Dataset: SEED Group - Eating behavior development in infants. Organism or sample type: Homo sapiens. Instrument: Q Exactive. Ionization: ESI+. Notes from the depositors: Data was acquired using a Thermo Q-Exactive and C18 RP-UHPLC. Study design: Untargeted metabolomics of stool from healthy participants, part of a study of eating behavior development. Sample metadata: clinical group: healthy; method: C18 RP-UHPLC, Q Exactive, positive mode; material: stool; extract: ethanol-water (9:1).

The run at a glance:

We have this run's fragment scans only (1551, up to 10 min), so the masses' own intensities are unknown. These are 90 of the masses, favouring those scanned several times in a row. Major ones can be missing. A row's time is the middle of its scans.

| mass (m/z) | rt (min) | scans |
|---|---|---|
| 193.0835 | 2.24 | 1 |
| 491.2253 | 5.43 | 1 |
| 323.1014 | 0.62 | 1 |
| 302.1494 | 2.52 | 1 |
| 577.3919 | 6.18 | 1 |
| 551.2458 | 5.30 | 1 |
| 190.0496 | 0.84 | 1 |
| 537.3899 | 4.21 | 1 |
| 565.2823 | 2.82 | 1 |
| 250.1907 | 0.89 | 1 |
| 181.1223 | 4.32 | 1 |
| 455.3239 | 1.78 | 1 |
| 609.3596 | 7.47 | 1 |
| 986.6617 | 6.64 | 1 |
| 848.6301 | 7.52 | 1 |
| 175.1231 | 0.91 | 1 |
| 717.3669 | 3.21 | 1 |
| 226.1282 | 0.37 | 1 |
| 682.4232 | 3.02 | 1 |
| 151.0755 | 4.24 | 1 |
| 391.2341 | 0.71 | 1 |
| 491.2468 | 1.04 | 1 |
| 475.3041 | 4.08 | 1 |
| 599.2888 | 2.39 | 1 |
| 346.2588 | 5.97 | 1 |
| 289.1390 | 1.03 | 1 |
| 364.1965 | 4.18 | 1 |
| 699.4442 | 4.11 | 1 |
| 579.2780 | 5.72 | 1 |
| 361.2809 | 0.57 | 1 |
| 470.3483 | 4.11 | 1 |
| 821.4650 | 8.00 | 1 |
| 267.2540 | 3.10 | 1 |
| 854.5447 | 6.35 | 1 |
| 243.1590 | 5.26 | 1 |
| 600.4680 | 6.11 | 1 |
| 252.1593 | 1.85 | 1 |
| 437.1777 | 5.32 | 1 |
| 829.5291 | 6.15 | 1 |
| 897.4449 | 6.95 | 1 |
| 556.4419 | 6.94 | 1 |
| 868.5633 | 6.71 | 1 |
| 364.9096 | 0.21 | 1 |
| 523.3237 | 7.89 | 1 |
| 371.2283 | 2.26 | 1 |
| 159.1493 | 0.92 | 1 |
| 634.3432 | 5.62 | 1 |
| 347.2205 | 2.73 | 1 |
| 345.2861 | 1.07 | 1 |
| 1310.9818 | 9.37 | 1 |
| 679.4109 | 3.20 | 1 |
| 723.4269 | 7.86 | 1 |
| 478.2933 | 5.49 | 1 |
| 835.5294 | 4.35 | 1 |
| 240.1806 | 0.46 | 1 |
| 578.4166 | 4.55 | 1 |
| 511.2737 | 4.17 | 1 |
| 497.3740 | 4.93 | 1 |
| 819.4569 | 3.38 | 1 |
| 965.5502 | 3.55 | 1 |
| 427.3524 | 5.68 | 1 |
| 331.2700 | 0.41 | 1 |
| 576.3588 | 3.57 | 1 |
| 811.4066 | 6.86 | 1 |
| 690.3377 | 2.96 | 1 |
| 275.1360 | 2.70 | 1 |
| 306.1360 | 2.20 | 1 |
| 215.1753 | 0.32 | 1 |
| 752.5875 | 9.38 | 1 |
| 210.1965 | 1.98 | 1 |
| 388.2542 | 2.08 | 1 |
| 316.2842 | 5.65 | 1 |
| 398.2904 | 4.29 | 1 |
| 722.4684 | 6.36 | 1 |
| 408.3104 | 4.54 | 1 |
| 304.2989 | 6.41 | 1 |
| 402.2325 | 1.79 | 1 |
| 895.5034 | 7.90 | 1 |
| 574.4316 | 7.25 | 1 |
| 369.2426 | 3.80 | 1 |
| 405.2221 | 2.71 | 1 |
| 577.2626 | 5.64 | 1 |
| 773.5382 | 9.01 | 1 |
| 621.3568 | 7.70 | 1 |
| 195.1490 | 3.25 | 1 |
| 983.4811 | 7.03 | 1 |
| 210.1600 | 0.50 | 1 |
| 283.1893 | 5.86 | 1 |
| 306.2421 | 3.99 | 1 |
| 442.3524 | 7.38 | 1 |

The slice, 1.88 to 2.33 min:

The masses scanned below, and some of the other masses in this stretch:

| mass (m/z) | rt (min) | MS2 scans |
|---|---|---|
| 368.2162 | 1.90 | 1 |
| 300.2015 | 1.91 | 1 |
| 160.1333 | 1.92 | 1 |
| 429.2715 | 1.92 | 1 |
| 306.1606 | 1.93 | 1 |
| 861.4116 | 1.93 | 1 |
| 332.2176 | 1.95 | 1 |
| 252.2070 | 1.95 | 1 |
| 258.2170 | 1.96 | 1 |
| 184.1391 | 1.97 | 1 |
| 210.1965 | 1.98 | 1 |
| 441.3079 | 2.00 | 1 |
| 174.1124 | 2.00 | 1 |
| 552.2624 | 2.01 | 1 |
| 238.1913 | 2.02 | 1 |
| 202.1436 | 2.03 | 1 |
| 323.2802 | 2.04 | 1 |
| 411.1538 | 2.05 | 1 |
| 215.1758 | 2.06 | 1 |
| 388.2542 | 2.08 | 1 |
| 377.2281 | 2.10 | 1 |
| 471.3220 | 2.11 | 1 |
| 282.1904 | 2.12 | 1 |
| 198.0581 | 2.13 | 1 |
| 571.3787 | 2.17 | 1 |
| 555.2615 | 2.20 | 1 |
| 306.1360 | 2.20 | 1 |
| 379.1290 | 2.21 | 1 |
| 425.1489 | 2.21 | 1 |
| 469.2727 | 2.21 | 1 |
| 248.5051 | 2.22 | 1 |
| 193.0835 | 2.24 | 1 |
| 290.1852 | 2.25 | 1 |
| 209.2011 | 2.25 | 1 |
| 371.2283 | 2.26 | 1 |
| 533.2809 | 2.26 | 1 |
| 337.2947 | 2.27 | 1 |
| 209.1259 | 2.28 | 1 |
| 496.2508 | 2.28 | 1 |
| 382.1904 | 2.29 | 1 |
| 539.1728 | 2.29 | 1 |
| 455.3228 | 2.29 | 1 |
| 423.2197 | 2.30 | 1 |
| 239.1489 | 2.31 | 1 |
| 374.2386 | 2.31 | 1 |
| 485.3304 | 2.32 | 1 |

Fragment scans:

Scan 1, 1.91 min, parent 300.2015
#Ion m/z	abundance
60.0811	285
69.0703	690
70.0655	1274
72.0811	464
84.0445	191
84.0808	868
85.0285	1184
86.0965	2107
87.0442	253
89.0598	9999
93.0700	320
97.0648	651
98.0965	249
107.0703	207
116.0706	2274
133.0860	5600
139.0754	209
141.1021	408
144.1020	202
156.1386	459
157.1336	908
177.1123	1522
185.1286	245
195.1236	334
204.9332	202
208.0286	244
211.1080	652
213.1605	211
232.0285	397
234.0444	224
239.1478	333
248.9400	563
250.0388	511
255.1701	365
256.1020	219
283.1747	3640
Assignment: Composition C12H30NO7+; not identified further. Estimated probability 1.00. Likely class: Organooxygen compounds.
Peaks:
  283.1747 = C12H27O7+ (NH3 lost)
  156.1386 = C9H18NO+
  97.0648 = C6H9O+
  89.0598 = C4H9O2+
  85.0285 = C4H5O2+
  69.0703 = C5H9+

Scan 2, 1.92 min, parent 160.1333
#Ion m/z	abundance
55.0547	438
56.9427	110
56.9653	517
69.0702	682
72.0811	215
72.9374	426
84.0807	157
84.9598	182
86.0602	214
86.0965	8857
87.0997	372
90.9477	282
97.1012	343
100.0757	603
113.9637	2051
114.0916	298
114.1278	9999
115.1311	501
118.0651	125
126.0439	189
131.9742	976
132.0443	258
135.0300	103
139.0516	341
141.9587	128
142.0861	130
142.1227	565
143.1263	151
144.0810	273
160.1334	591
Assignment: Composition C8H18NO2+; not identified further. Estimated probability 1.00. Likely class: Carboxylic acids and derivatives.
Peaks:
  160.1334 = precursor
  142.1227 = C8H16NO+ (H2O lost)
  114.1278 = C7H16N+ (CH2O2 lost)
  100.0757 = C5H10NO+ (C3H8O lost)
  86.0965 = C5H12N+ (C3H6O2 lost)
  69.0702 = C5H9+ (C3H9NO2 lost)
  55.0547 = C4H7+

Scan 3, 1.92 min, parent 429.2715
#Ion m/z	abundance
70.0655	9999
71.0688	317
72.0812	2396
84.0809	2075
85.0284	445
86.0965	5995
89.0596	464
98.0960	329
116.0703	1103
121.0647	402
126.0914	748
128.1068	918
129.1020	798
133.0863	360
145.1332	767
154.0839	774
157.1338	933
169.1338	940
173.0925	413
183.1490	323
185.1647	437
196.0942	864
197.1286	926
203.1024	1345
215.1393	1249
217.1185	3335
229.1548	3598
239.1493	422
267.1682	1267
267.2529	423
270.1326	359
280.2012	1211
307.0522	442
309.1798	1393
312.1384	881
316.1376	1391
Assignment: Ion C20H37N4O6+, likely [M+H]+ of C20H36N4O6; structure open. Estimated probability 0.94. Likely class: Polypeptides.
Peaks:
  316.1376 = C12H20N4O6+•
  309.1798 = C16H25N2O4+
  280.2012 = C15H26N3O2+
  229.1548 = C11H21N2O3+
  217.1185 = C9H17N2O4+
  215.1393 = C10H19N2O3+
  203.1024 = C8H15N2O4+
  197.1286 = C10H17N2O2+
  185.1647 = C10H21N2O+
  173.0925 = C7H13N2O3+
  169.1338 = C9H17N2O+
  157.1338 = C8H17N2O+
  145.1332 = C7H17N2O+
  129.1020 = C6H13N2O+
  128.1068 = C7H14NO+
  126.0914 = C7H12NO+
  121.0647 = C8H9O+
  116.0703 = C5H10NO2+
  89.0596 = C4H9O2+
  86.0965 = C5H12N+
  85.0284 = C4H5O2+
  84.0809 = C5H10N+
  72.0812 = C4H10N+
  70.0655 = C4H8N+

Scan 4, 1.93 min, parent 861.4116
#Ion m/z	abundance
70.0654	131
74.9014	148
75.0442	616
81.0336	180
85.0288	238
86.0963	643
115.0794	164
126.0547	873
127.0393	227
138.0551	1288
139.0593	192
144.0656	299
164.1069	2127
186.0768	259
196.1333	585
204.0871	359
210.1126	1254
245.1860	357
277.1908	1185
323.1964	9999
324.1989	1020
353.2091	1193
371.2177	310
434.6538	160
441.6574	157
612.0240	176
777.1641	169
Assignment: Fragments with one fitting formula: 164.1069 C10H14NO+, 138.0551 C7H8NO2+, 86.0963 C5H12N+, 75.0442 C3H7O2+.

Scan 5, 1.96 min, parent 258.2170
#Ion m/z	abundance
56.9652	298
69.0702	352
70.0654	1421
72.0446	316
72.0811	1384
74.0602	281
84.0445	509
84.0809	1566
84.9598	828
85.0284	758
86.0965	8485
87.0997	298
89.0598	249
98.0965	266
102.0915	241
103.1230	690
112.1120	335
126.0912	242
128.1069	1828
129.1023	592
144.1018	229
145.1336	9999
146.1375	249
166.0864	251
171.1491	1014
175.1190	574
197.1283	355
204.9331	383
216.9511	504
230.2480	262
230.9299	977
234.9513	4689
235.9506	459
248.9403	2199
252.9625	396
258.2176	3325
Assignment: Ion C13H28N3O2+, likely [M+H]+ of C13H27N3O2; structure open. Estimated probability 0.96. Likely class: Carboxylic acids and derivatives.
Peaks:
  258.2176 = precursor
  171.1491 = C9H19N2O+ (C4H9NO lost)
  145.1336 = C7H17N2O+
  129.1023 = C6H13N2O+
  128.1069 = C7H14NO+
  103.1230 = C5H15N2+
  86.0965 = C5H12N+
  85.0284 = C4H5O2+
  84.0809 = C5H10N+
  84.0445 = C4H6NO+
  72.0811 = C4H10N+
  70.0654 = C4H8N+
Structure candidates for C13H27N3O2 [M+H]+, most likely first:
  CCC(C)C(N)C(=O)NCCCCCNC(C)=O (in silico) 19%
  CC(=O)NCCCCCNC(=O)C(N)CC(C)C (in silico) 3%
  not listed 78%

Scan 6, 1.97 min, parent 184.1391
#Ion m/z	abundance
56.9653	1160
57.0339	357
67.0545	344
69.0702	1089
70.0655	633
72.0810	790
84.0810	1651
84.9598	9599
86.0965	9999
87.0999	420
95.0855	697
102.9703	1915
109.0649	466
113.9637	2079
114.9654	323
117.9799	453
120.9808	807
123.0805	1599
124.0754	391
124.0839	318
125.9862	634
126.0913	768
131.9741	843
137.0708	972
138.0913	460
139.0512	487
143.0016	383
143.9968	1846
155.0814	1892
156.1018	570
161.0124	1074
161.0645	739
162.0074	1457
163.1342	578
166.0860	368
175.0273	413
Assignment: Unknown.

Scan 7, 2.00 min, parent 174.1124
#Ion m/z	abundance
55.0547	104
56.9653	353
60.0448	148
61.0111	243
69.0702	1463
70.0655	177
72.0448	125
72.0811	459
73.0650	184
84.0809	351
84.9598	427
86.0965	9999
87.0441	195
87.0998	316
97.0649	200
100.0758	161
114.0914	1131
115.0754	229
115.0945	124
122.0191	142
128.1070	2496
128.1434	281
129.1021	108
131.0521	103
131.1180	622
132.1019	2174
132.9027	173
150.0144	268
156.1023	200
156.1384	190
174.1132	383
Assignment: Ion C8H16NO3+, likely [M+H]+ of C8H15NO3; structure open. Estimated probability 0.95. Likely class: Carboxylic acids and derivatives.
Peaks:
  174.1132 = precursor
  132.1019 = C6H14NO2+ (C2H2O lost)
  128.1070 = C7H14NO+ (CH2O2 lost)
  114.0914 = C6H12NO+ (C2H4O2 lost)
  86.0965 = C5H12N+ (C3H4O3 lost)
  72.0811 = C4H10N+
  69.0702 = C5H9+
Structure candidates for C8H15NO3 [M+H]+, most likely first:
  N-acetyl-l-leucine, CC(=O)NC(CC(C)C)C(=O)O 18%
  N-Acetyl-allo-isoleucine, CCC(C)C(NC(C)=O)C(=O)O 12%
  N-acetyl-d-norleucine, CCCCC(NC(C)=O)C(=O)O 10%
  not listed 60%

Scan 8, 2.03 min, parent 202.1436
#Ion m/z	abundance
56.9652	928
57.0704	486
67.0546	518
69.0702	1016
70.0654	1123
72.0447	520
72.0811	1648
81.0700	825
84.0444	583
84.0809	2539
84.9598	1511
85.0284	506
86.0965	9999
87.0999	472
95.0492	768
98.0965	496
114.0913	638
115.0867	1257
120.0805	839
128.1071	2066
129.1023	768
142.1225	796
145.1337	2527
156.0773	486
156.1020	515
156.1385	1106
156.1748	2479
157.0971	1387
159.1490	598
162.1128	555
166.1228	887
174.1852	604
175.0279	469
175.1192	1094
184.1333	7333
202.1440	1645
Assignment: Ion C10H20NO3+, likely [M+H]+ of C10H19NO3; structure open. Estimated probability 0.90. Likely class: Carboxylic acids and derivatives.
Peaks:
  202.1440 = precursor
  184.1333 = C10H18NO2+ (H2O lost)
  166.1228 = C10H16NO+ (2 H2O lost)
  162.1128 = C7H16NO3+ (C3H4 lost)
  156.1385 = C9H18NO+ (CH2O2 lost)
  156.1020 = C8H14NO2+ (C2H6O lost)
  142.1225 = C8H16NO+ (C2H4O2 lost)
  128.1071 = C7H14NO+ (C3H6O2 lost)
  120.0805 = C8H10N+
  114.0913 = C6H12NO+ (C4H8O2 lost)
  98.0965 = C6H12N+
  95.0492 = C6H7O+
  86.0965 = C5H12N+
  85.0284 = C4H5O2+
  84.0809 = C5H10N+
  84.0444 = C4H6NO+
  81.0700 = C6H9+
  72.0811 = C4H10N+
  72.0447 = C3H6NO+
  70.0654 = C4H8N+
  69.0702 = C5H9+
  67.0546 = C5H7+
  57.0704 = C4H9+

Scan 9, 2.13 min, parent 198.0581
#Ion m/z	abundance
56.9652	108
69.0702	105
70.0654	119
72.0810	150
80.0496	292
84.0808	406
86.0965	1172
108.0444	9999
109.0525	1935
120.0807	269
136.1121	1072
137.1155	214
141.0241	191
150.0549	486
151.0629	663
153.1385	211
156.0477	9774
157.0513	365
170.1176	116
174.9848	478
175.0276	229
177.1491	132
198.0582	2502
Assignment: Composition C9H12NO2S+; not identified further. Estimated probability 1.00.
Peaks:
  198.0582 = precursor
  156.0477 = C7H10NOS+ (C2H2O lost)
  150.0549 = C8H8NO2+ (CH4S lost)
  109.0525 = C6H7NO+•
  108.0444 = C6H6NO+ (C3H6OS lost)
  84.0808 = C5H10N+

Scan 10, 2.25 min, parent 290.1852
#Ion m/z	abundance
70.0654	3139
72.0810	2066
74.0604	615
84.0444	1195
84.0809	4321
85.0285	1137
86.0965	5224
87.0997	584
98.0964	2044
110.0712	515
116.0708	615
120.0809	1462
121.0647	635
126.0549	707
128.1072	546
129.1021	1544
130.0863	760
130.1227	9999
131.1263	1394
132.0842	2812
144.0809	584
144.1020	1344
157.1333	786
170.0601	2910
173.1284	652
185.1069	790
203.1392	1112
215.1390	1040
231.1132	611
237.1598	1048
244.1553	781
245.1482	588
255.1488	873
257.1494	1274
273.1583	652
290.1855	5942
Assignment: Tentative formulas, best first: C16H24N3O2+ 0.70. If right, neutral C16H23N3O2, [M+H]+. Under C16H24N3O2+: assigned ions: 255.1488 C16H19N2O+, 237.1598 C13H21N2O2+, 231.1132 C13H15N2O2+, 185.1069 C12H13N2+, 173.1284 C8H17N2O2+, 157.1333 C8H17N2O+, 144.1020 C7H14NO2+, 144.0809 C10H10N+, 130.1227 C7H16NO+, 130.0863 C6H12NO2+, 129.1021 C6H13N2O+, 128.1072 C7H14NO+, 126.0549 C6H8NO2+, 121.0647 C8H9O+, 120.0809 C8H10N+, 116.0708 C5H10NO2+, 110.0712 C5H8N3+, 98.0964 C6H12N+, 86.0965 C5H12N+, 85.0285 C4H5O2+, 84.0809 C5H10N+, 84.0444 C4H6NO+, 74.0604 C3H8NO+, 72.0810 C4H10N+, 70.0654 C4H8N+.

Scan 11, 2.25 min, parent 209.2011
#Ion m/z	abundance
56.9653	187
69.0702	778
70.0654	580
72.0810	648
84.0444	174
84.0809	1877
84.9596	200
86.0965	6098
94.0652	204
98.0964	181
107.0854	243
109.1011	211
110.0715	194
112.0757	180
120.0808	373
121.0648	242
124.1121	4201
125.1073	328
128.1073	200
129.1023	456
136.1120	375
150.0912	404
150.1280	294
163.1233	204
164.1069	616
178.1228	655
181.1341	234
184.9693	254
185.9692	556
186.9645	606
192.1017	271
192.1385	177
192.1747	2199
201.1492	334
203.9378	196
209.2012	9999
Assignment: Composition C13H25N2+; not identified further. Estimated probability 0.93.
Peaks:
  209.2012 = precursor
  192.1747 = C13H22N+ (NH3 lost)
  150.1280 = C10H16N+ (C3H9N lost)
  136.1120 = C9H14N+ (C4H11N lost)
  125.1073 = C7H13N2+ (C6H12 lost)
  124.1121 = C8H14N+ (C5H11N lost)
  86.0965 = C5H12N+
  84.0809 = C5H10N+
  72.0810 = C4H10N+
  70.0654 = C4H8N+
  69.0702 = C5H9+

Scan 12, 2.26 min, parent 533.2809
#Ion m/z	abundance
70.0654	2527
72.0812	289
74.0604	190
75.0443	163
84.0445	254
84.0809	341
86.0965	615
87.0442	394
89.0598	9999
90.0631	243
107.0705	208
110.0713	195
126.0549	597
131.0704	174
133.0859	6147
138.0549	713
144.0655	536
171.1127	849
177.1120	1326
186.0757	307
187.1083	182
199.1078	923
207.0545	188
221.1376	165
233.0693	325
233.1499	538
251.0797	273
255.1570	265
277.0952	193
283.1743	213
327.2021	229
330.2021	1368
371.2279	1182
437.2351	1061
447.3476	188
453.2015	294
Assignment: Precursor loses C6H10O5 to 371.2279, C8H13NO5 to 330.2021. Fragments with one fitting formula: 144.0655 C6H10NO3+, 138.0549 C7H8NO2+, 126.0549 C6H8NO2+, 89.0598 C4H9O2+, 86.0965 C5H12N+, 70.0654 C4H8N+. Possible markers: 89.0598 (polyethylene glycol unit), 70.0654 (proline immonium). Tentative formulas, best first: C23H41N4O10+ 0.11.

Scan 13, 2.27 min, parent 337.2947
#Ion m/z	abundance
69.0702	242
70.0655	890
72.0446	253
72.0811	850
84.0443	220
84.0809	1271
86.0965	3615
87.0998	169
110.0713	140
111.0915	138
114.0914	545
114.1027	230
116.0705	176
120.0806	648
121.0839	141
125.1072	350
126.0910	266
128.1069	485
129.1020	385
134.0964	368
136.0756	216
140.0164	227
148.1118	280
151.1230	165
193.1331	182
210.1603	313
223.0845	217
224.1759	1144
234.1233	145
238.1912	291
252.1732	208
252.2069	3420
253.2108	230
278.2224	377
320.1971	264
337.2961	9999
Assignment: Precursor loses C3H9N to 278.2224. Fragments with one fitting formula: 148.1118 C10H14N+, 136.0756 C8H10NO+, 134.0964 C9H12N+, 128.1069 C7H14NO+, 125.1072 C7H13N2+, 120.0806 C8H10N+, 114.1027 C5H12N3+, 114.0914 C6H12NO+, 86.0965 C5H12N+, 84.0809 C5H10N+, 84.0443 C4H6NO+, 72.0811 C4H10N+, 72.0446 C3H6NO+, 70.0655 C4H8N+, 69.0702 C5H9+. Possible markers: 120.0806 (phenylalanine immonium), 86.0965 (leucine or isoleucine immonium), 84.0809 (lysine or pipecolate immonium).

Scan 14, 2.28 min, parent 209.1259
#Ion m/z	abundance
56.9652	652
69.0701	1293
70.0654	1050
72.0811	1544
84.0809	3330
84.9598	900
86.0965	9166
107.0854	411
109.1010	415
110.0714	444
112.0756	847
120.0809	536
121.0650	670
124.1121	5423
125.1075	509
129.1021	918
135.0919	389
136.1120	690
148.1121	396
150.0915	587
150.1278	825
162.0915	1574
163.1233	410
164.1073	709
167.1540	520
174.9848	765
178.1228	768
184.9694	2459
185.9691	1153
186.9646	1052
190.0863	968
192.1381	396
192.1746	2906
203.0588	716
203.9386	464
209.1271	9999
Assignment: Ion C9H18N2NaO2+, likely [M+Na]+ of C9H18N2O2; structure open. This ion alone may not settle the call. Estimated probability 0.88.
Peaks:
  209.1271 = precursor
  150.0915 = C9H12NO+
  136.1120 = C9H14N+
  135.0919 = C8H11N2+
  129.1021 = C6H13N2O+ (C3H5NaO lost)
  125.1075 = C7H13N2+ (C2H5NaO2 lost)
  124.1121 = C8H14N+ (CH4NNaO2 lost)
  121.0650 = C8H9O+
  120.0809 = C8H10N+
  112.0756 = C6H10NO+ (C3H8NNaO lost)
  109.1010 = C8H13+
  107.0854 = C8H11+
  86.0965 = C5H12N+
  84.0809 = C5H10N+
  72.0811 = C4H10N+
  70.0654 = C4H8N+
  69.0701 = C5H9+

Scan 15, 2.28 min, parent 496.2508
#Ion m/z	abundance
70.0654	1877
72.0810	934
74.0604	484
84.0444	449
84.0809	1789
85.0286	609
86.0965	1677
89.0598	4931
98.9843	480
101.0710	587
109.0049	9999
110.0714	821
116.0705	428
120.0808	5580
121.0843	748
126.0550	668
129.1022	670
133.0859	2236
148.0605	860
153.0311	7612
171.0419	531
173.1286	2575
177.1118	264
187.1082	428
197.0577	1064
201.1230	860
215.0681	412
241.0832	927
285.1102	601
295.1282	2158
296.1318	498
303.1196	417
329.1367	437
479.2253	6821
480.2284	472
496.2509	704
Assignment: Tentative composition C18H43NO12P+. Estimated probability 0.83.
Peaks:
  496.2509 = precursor
  479.2253 = C18H40O12P+ (NH3 lost)
  303.1196 = C10H24O8P+
  241.0832 = C8H18O6P+
  215.0681 = C6H16O6P+
  197.0577 = C6H14O5P+
  171.0419 = C4H12O5P+
  153.0311 = C4H10O4P+
  109.0049 = C2H6O3P+
  98.9843 = H4O4P+
  89.0598 = C4H9O2+
  85.0286 = C4H5O2+

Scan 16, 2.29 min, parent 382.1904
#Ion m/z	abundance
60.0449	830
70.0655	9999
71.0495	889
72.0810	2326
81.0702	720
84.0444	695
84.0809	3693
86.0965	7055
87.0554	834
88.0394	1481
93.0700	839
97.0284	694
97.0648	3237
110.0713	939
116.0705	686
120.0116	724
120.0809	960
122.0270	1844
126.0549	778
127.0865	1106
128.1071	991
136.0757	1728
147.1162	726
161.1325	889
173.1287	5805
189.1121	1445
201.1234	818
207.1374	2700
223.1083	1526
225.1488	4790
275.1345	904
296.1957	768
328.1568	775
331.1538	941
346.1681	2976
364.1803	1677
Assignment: Tentative composition C17H28N5O3S+. This ion alone may not settle the call. Estimated probability 0.70.
Peaks:
  364.1803 = C17H26N5O2S+ (H2O lost)
  346.1681 = C17H24N5OS+ (2 H2O lost)
  296.1957 = C15H26N3O3+ (C2H2N2S lost)
  225.1488 = C13H21O3+
  223.1083 = C11H15N2O3+
  207.1374 = C13H19O2+
  201.1234 = C9H17N2O3+
  173.1287 = C8H17N2O2+
  161.1325 = C12H17+
  147.1162 = C11H15+
  136.0757 = C8H10NO+
  128.1071 = C7H14NO+
  127.0865 = C6H11N2O+
  126.0549 = C6H8NO2+
  122.0270 = C3H8NO2S+
  120.0809 = C8H10N+
  120.0116 = C3H6NO2S+
  116.0705 = C5H10NO2+
  110.0713 = C5H8N3+
  97.0648 = C6H9O+
  97.0284 = C5H5O2+
  93.0700 = C7H9+
  88.0394 = C3H6NO2+
  87.0554 = C3H7N2O+
  86.0965 = C5H12N+
  84.0809 = C5H10N+
  84.0444 = C4H6NO+
  81.0702 = C6H9+
  72.0810 = C4H10N+
  71.0495 = C4H7O+
  70.0655 = C4H8N+
  60.0449 = C2H6NO+

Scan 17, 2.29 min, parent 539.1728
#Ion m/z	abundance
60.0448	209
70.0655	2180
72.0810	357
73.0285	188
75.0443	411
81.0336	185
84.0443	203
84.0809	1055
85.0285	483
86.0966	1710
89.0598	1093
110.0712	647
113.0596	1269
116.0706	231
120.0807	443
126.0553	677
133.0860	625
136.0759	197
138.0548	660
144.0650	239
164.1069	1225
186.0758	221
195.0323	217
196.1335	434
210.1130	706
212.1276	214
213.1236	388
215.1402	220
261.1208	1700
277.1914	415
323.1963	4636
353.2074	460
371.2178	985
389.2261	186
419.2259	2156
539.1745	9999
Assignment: Fragments with one fitting formula: 164.1069 C10H14NO+, 144.0650 C6H10NO3+, 138.0548 C7H8NO2+, 126.0553 C6H8NO2+, 120.0807 C8H10N+, 113.0596 C6H9O2+, 110.0712 C5H8N3+, 89.0598 C4H9O2+, 86.0966 C5H12N+, 85.0285 C4H5O2+, 84.0809 C5H10N+, 75.0443 C3H7O2+, 72.0810 C4H10N+, 70.0655 C4H8N+. Possible markers: 89.0598 (polyethylene glycol unit), 86.0966 (leucine or isoleucine immonium), 84.0809 (lysine or pipecolate immonium).

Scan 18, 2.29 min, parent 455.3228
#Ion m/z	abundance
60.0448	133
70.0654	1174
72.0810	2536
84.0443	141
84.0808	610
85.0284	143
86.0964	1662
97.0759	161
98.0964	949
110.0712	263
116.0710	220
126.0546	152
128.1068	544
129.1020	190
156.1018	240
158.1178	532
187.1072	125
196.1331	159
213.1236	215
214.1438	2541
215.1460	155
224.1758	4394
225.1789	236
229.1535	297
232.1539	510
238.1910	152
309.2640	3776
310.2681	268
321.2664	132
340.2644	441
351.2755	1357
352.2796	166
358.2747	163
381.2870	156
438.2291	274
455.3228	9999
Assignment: Precursor loses C6H10O4 to 309.2640. Tentative formulas, best first: C23H43N4O5+ 0.86. If right, neutral C23H42N4O5, [M+H]+. Under C23H43N4O5+: fragments: 351.2755 C19H35N4O2+, 309.2640 C17H33N4O+, 232.1539 C11H22NO4+, 224.1758 C12H22N3O+, 214.1438 C11H20NO3+, 213.1236 C10H17N2O3+, 158.1178 C8H16NO2+, 156.1018 C8H14NO2+, 129.1020 C6H13N2O+, 128.1068 C7H14NO+, 116.0710 C5H10NO2+, 110.0712 C5H8N3+, 98.0964 C6H12N+, 86.0964 C5H12N+, 84.0808 C5H10N+, 72.0810 C4H10N+, 70.0654 C4H8N+.

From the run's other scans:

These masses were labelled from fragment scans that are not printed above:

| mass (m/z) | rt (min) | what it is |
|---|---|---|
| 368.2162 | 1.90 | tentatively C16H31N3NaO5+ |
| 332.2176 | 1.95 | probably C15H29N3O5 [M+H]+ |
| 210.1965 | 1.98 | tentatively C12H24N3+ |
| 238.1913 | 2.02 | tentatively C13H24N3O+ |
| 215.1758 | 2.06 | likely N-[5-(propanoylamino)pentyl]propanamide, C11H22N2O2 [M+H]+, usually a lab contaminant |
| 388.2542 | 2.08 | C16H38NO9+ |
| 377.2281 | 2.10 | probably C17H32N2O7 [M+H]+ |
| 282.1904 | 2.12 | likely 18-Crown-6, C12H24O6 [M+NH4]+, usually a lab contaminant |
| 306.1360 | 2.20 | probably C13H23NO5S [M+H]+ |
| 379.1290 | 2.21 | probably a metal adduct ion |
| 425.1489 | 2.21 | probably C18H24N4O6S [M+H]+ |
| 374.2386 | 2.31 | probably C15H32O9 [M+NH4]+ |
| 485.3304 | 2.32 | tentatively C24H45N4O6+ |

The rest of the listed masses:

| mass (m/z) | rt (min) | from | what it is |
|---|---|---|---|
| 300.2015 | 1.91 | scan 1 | C12H30NO7+ |
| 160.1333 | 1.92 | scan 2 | C8H18NO2+ |
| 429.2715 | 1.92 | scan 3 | probably C20H36N4O6 [M+H]+ |
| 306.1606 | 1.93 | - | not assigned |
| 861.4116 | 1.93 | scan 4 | not assigned |
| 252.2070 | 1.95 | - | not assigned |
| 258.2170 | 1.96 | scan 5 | probably C13H27N3O2 [M+H]+ |
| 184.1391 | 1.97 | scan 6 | not assigned |
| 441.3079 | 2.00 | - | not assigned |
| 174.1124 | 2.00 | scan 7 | probably C8H15NO3 [M+H]+ |
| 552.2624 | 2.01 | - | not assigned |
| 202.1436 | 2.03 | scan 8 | probably C10H19NO3 [M+H]+ |
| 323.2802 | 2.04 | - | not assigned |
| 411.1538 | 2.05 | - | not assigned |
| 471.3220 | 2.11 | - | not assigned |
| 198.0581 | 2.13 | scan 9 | C9H12NO2S+ |
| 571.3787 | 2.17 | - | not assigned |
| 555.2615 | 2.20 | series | likely a PEG-type polymer or detergent, one of a series 44.026 Da apart in neutral mass |
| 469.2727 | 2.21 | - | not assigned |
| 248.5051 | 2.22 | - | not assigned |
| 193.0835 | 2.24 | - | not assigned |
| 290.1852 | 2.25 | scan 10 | not assigned |
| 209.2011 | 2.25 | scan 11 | C13H25N2+ |
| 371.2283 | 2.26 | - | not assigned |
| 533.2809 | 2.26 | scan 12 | not assigned |
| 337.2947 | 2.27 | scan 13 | not assigned |
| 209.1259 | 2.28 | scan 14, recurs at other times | probably C9H18N2O2 [M+Na]+ (perhaps background, or a peak's tail) |
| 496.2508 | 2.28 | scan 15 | tentatively C18H43NO12P+ |
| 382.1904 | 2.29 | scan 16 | tentatively C17H28N5O3S+ |
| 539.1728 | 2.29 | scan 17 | not assigned |
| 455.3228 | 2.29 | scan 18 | not assigned |
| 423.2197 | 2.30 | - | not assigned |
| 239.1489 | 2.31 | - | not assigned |